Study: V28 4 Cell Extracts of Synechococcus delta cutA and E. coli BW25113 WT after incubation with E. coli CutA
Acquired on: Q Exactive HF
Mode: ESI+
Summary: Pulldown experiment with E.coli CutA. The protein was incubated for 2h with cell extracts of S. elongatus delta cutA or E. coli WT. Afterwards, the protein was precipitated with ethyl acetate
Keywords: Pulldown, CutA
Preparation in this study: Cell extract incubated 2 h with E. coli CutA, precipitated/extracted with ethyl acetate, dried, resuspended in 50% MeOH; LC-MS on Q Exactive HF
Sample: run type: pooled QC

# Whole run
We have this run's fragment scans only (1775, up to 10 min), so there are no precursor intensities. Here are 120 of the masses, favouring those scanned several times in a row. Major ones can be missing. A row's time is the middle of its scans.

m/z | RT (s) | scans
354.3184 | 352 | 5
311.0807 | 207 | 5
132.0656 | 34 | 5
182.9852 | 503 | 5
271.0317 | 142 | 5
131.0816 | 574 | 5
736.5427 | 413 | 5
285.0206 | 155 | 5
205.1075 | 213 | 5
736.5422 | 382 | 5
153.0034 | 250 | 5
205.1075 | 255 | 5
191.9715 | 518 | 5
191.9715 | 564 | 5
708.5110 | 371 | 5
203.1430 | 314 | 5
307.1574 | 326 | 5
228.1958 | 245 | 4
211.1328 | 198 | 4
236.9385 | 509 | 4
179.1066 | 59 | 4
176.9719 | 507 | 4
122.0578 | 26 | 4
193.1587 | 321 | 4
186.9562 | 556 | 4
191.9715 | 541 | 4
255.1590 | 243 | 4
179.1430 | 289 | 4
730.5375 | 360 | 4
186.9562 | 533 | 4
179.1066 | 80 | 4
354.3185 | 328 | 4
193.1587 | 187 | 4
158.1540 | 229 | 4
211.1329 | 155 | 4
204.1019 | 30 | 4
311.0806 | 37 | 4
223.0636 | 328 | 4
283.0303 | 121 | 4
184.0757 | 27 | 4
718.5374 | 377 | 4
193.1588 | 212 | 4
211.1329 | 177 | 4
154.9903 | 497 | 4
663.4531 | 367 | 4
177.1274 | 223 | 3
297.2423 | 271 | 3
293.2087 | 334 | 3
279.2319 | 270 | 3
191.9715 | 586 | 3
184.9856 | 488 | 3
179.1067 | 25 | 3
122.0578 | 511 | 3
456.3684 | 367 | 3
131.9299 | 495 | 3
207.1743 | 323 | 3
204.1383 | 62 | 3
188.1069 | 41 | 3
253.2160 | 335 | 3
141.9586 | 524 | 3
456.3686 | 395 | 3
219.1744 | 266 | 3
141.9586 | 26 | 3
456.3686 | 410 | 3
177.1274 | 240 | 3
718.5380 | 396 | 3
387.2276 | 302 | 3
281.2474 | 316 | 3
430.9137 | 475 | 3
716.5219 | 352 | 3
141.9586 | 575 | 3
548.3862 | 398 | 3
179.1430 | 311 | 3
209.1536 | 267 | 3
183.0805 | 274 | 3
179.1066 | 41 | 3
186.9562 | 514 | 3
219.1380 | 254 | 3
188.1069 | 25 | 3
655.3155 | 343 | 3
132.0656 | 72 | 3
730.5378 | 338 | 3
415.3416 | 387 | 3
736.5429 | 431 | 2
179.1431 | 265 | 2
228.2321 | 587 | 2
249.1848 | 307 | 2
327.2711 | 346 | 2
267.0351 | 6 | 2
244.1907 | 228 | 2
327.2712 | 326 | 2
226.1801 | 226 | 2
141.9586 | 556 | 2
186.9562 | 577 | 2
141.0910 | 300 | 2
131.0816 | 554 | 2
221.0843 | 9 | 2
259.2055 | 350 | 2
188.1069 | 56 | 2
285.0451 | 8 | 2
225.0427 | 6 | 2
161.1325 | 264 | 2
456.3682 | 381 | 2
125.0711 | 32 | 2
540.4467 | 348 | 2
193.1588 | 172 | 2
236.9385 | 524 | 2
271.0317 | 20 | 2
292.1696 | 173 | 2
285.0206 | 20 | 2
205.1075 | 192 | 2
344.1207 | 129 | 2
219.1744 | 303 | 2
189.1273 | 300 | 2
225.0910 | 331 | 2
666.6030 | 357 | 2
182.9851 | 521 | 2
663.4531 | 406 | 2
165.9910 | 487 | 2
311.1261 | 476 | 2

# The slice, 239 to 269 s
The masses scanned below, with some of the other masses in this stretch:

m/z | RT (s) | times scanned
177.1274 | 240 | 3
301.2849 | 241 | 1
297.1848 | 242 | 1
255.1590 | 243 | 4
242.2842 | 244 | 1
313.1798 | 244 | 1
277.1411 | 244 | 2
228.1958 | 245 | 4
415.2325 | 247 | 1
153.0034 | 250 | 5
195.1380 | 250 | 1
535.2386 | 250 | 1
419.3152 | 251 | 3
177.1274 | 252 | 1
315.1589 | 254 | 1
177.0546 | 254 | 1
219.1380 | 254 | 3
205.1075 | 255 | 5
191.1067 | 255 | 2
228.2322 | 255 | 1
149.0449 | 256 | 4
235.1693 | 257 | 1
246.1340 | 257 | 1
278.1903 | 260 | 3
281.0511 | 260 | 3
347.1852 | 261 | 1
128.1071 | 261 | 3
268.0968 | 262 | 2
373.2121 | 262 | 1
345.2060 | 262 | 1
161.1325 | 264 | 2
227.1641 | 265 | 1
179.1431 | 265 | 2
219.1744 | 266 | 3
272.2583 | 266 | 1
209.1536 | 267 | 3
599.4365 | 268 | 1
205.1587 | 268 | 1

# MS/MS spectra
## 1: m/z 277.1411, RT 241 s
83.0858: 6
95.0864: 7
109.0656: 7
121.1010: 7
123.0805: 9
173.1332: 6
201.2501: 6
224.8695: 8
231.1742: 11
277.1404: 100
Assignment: Ion C14H22NaO4+, likely [M+Na]+ of C14H22O4; structure open. This ion alone may not settle the call.
Assigned peaks: 277.1404 C14H22NaO4+ (precursor); 173.1332 C13H17+; 123.0805 C8H11O+; 121.1010 C9H13+; 109.0656 C7H9O+; 95.0864 C7H11+; 83.0858 C6H11+

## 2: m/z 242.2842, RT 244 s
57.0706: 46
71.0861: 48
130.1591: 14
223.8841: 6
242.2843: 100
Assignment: The ion is C16H36N+.
Assigned peaks: 242.2843 C16H36N+ (precursor); 130.1591 C8H20N+; 71.0861 C5H11+; 57.0706 C4H9+

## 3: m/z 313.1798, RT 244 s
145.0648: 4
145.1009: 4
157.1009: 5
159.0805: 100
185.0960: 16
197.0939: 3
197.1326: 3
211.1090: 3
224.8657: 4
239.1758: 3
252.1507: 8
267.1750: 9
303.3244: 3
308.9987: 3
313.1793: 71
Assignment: The ion is C20H25O3+.
Assigned peaks: 313.1793 C20H25O3+ (precursor); 267.1750 C19H23O+ (CH2O2 lost); 185.0960 C13H13O+; 159.0805 C11H11O+; 157.1009 C12H13+

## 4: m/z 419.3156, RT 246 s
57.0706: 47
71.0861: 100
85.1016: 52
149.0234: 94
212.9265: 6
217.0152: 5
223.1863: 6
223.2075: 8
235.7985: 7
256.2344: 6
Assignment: Ion C26H43O4+, likely [M+H]+ of C26H42O4; structure open.
Assigned peaks: 149.0234 C8H5O3+; 85.1016 C6H13+; 71.0861 C5H11+; 57.0706 C4H9+

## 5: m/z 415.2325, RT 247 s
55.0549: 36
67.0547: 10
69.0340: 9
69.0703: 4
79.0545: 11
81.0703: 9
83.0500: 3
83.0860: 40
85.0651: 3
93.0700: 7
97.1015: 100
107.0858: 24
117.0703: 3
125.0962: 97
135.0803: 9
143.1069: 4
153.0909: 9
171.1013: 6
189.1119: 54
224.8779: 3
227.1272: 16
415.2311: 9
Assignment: The ion is C21H35O8+.
Assigned peaks: 415.2311 C21H35O8+ (precursor); 189.1119 C9H17O4+; 171.1013 C9H15O3+; 153.0909 C9H13O2+; 135.0803 C9H11O+; 125.0962 C8H13O+; 107.0858 C8H11+; 97.1015 C7H13+; 93.0700 C7H9+; 83.0860 C6H11+; 81.0703 C6H9+; 79.0545 C6H7+; 69.0340 C4H5O+; 67.0547 C5H7+; 55.0549 C4H7+

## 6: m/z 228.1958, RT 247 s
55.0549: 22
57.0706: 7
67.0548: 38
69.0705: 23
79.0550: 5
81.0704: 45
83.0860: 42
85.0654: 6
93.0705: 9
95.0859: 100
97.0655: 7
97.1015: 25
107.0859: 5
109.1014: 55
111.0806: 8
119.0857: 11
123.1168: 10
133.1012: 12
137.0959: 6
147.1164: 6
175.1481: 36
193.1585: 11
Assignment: The ion is C13H26NO2+.
Assigned peaks: 193.1585 C13H21O+ (H2O + NH3 lost); 175.1481 C13H19+ (2 H2O + NH3 lost); 147.1164 C11H15+; 133.1012 C10H13+; 123.1168 C9H15+; 119.0857 C9H11+; 111.0806 C7H11O+; 109.1014 C8H13+; 107.0859 C8H11+; 97.1015 C7H13+; 97.0655 C6H9O+; 95.0859 C7H11+; 93.0705 C7H9+; 85.0654 C5H9O+; 83.0860 C6H11+; 81.0704 C6H9+; 79.0550 C6H7+; 69.0705 C5H9+; 67.0548 C5H7+; 57.0706 C4H9+; 55.0549 C4H7+

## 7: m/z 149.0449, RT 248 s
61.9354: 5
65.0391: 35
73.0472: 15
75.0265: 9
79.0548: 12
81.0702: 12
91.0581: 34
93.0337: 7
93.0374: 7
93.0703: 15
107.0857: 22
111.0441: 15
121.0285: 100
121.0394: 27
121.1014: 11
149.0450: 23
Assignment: Small ions: 121.0394 C6H5N2O+, 111.0441 C6H7O2+, 79.0548 C6H7+.

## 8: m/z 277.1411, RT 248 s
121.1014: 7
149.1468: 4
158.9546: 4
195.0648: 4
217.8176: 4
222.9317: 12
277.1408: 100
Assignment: The ion is C14H22NaO4+. This ion alone may not settle the call.

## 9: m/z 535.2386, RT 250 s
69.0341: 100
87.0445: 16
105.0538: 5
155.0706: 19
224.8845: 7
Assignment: Likely CC(O)CC(=O)OC(C)CC(=O)OC(C)CC(=O)OC(C)CC(=O)OC(C)CC(=O)OC(C)CC(=O)O (C24H38O13, [M+H]+).
Assigned peaks: 155.0706 C8H11O3+; 87.0445 C4H7O2+; 69.0341 C4H5O+
Candidates for C24H38O13 [M+H]+, with the chance of each: CC(O)CC(=O)OC(C)CC(=O)OC(C)CC(=O)OC(C)CC(=O)OC(C)CC(=O)OC(C)CC(=O)O 0.74; something else 0.26

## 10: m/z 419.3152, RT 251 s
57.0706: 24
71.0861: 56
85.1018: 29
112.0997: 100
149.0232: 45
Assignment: Ion C26H43O4+, likely [M+H]+ of C26H42O4; structure open.
Assigned peaks: 149.0232 C8H5O3+; 85.1018 C6H13+; 71.0861 C5H11+; 57.0706 C4H9+

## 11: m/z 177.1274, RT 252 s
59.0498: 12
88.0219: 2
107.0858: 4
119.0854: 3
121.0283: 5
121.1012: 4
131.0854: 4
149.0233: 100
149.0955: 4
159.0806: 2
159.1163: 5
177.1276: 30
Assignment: The ion is C12H17O+. This ion alone may not settle the call. Much of the strong signal is not assigned to this ion.

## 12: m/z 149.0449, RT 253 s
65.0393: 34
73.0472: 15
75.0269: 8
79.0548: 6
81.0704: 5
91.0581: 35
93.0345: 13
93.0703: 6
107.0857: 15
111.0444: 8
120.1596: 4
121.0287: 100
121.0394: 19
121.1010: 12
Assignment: Small ions: 111.0444 C6H7O2+, 79.0548 C6H7+.

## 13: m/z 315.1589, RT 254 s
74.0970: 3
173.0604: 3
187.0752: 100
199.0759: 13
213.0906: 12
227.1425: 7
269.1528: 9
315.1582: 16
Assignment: Tentatively CC(=O)c1ccc2c(c1)C(=O)CC1C(C)(C(=O)O)CCCC21C (C19H22O4, [M+H]+).
Assigned peaks: 315.1582 C19H23O4+ (precursor); 213.0906 C14H13O2+; 199.0759 C13H11O2+; 187.0752 C12H11O2+
Candidates for C19H22O4 [M+H]+, with the chance of each: CC(=O)c1ccc2c(c1)C(=O)CC1C(C)(C(=O)O)CCCC21C 0.55; something else 0.45

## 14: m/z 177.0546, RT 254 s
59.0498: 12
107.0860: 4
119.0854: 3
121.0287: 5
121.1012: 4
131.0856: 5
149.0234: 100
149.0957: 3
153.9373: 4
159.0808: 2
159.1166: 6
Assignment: Candidate ion formulas, none certain: C10H9O3+, score 0.91. If C10H9O3+: fragments: 149.0234 C8H5O3+, 121.0287 C7H5O2+. Precursor loses C2H4 to 149.0234.

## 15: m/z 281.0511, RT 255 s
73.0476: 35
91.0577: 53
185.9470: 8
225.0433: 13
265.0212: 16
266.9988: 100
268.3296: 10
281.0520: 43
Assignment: Reads as siloxane background ion.

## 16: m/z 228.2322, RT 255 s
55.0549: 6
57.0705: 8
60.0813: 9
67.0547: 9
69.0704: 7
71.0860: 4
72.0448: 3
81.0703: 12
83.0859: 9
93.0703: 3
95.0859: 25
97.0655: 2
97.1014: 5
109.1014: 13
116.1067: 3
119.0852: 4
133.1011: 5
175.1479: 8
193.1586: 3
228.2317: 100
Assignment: Ion C14H30NO+, likely [M+H]+ of C14H29NO; structure open.
Assigned peaks: 228.2317 C14H30NO+ (precursor); 116.1067 C6H14NO+; 109.1014 C8H13+; 97.1014 C7H13+; 97.0655 C6H9O+; 95.0859 C7H11+; 93.0703 C7H9+; 83.0859 C6H11+; 81.0703 C6H9+; 72.0448 C3H6NO+; 71.0860 C5H11+; 69.0704 C5H9+; 67.0547 C5H7+; 60.0813 C3H10N+; 57.0705 C4H9+; 55.0549 C4H7+

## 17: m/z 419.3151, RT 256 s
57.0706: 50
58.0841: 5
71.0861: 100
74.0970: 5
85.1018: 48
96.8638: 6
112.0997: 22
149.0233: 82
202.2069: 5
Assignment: Ion C26H43O4+, likely [M+H]+ of C26H42O4; structure open. Class: Benzene and substituted derivatives.
Assigned peaks: 149.0233 C8H5O3+; 85.1018 C6H13+; 71.0861 C5H11+; 57.0706 C4H9+

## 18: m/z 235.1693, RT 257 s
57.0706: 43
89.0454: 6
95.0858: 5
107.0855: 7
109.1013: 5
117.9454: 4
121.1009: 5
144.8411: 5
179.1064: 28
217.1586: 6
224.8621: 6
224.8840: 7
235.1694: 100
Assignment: Tentatively 3,5-Ditert-butyl-4-hydroxybenzaldehyde, CC(C)(C)c1cc(C=O)cc(C(C)(C)C)c1O (C15H22O2, [M+H]+).
Assigned peaks: 235.1694 C15H23O2+ (precursor); 217.1586 C15H21O+ (H2O lost); 179.1064 C11H15O2+ (C4H8 lost); 121.1009 C9H13+; 109.1013 C8H13+; 107.0855 C8H11+; 95.0858 C7H11+; 57.0706 C4H9+
Candidates for C15H22O2 [M+H]+, with the chance of each: 3,5-Ditert-butyl-4-hydroxybenzaldehyde, CC(C)(C)c1cc(C=O)cc(C(C)(C)C)c1O 0.61; 3,5-Di-tert-butylsalicylaldehyde, CC(C)(C)c1cc(C=O)c(O)c(C(C)(C)C)c1 0.06; something else 0.33

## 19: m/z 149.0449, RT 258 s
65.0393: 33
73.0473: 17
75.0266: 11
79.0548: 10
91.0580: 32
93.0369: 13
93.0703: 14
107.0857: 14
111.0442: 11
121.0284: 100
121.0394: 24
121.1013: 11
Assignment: Small ions: 111.0442 C6H7O2+, 79.0548 C6H7+.

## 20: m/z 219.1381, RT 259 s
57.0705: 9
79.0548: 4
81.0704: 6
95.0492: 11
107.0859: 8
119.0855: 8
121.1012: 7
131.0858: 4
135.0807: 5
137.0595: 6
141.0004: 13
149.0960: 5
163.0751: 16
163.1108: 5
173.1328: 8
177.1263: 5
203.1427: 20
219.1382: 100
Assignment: The ion is C14H19O2+.
Assigned peaks: 219.1382 C14H19O2+ (precursor); 173.1328 C13H17+ (CH2O2 lost); 163.0751 C10H11O2+ (C4H8 lost); 149.0960 C10H13O+ (C4H6O lost); 137.0595 C8H9O2+ (C6H10 lost); 135.0807 C9H11O+ (C5H8O lost); 131.0858 C10H11+ (C4H8O2 lost); 121.1012 C9H13+ (C5H6O2 lost); 119.0855 C9H11+; 107.0859 C8H11+; 95.0492 C6H7O+; 81.0704 C6H9+; 79.0548 C6H7+; 57.0705 C4H9+

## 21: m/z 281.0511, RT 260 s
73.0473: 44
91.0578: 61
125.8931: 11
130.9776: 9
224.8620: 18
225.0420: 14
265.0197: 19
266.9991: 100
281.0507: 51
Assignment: Reads as siloxane background ion.

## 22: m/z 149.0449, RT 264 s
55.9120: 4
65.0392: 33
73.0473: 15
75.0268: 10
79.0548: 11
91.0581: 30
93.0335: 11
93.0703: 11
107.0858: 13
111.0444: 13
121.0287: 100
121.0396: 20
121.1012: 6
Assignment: Small ions: 121.0396 C6H5N2O+, 111.0444 C6H7O2+, 79.0548 C6H7+.

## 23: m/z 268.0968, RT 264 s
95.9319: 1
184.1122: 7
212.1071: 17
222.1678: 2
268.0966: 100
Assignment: The ion is C16H14NO3+.
Assigned peaks: 268.0966 C16H14NO3+ (precursor); 212.1071 C14H14NO+ (C2O2 lost); 184.1122 C13H14N+ (C3O3 lost)

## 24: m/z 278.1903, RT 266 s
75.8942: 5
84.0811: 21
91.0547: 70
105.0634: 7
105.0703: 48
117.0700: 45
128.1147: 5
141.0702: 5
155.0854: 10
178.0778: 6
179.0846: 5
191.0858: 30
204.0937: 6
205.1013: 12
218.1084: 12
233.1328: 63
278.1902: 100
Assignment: The ion is C20H24N+.
Assigned peaks: 278.1902 C20H24N+ (precursor); 233.1328 C18H17+ (C2H7N lost); 205.1013 C16H13+ (C4H11N lost); 191.0858 C15H11+ (C5H13N lost); 155.0854 C12H11+; 141.0702 C11H9+; 117.0700 C9H9+; 105.0703 C8H9+; 91.0547 C7H7+; 84.0811 C5H10N+

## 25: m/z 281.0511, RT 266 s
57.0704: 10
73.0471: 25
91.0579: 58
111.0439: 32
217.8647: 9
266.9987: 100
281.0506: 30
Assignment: Reads as siloxane background ion.

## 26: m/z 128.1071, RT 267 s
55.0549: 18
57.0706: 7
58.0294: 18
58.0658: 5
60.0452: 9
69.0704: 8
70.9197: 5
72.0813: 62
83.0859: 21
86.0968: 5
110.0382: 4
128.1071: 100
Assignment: The ion is C7H14NO+.
Assigned peaks: 128.1071 C7H14NO+ (precursor); 86.0968 C5H12N+ (C2H2O lost); 83.0859 C6H11+ (CH3NO lost); 72.0813 C4H10N+ (C3H4O lost); 69.0704 C5H9+ (C2H5NO lost); 60.0452 C2H6NO+ (C5H8 lost); 58.0658 C3H8N+ (C4H6O lost); 58.0294 C2H4NO+ (C5H10 lost); 57.0706 C4H9+ (C3H5NO lost); 55.0549 C4H7+ (C3H7NO lost)

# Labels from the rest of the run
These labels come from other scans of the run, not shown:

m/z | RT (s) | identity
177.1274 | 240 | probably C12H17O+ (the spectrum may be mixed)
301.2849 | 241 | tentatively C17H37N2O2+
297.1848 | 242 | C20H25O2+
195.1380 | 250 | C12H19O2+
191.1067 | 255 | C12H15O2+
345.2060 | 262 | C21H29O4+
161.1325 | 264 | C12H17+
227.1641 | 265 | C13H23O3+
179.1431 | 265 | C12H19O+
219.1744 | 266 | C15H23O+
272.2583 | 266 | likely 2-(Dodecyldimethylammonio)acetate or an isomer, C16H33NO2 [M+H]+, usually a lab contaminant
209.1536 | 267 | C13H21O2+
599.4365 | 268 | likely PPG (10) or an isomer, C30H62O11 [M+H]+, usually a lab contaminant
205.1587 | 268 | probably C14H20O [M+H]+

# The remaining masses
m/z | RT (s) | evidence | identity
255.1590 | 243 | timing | probably [M+H]+ of the molecule that gives 277.1411 (C14H22O4)
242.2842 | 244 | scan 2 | C16H36N+
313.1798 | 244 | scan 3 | C20H25O3+
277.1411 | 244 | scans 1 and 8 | probably C14H22O4 [M+Na]+
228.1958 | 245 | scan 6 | C13H26NO2+
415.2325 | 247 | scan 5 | C21H35O8+
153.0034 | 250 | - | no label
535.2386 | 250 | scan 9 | likely CC(O)CC(=O)OC(C)CC(=O)OC(C)CC(=O)OC(C)CC(=O)OC(C)CC(=O)OC(C)CC(=O)O, C24H38O13 [M+H]+, usually a lab contaminant
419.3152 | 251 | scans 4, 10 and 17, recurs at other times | probably C26H42O4 [M+H]+ (perhaps background, or a peak's tail)
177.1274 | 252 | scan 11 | probably C12H17O+ (the spectrum may be mixed)
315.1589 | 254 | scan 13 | tentatively CC(=O)c1ccc2c(c1)C(=O)CC1C(C)(C(=O)O)CCCC21C, C19H22O4 [M+H]+
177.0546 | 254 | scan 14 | no label
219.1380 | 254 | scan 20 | C14H19O2+
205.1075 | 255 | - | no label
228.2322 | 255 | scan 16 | probably C14H29NO [M+H]+
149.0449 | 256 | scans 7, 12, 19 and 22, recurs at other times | no label (perhaps background, or a peak's tail)
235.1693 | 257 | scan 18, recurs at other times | tentatively 3,5-Ditert-butyl-4-hydroxybenzaldehyde, C15H22O2 [M+H]+, usually a lab contaminant (perhaps background, or a peak's tail)
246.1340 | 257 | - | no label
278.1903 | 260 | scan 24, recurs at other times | C20H24N+ (perhaps background, or a peak's tail)
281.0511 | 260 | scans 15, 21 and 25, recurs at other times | probably a siloxane background ion (perhaps background, or a peak's tail)
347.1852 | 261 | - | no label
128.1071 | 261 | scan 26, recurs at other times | C7H14NO+ (perhaps background, or a peak's tail)
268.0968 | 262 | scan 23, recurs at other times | C16H14NO3+ (perhaps background, or a peak's tail)
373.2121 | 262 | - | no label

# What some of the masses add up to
- At 244 s, 2 masses probably come from one molecule, C14H22O4: 277.1411 [M+Na]+ and 255.1590 [M+H]+.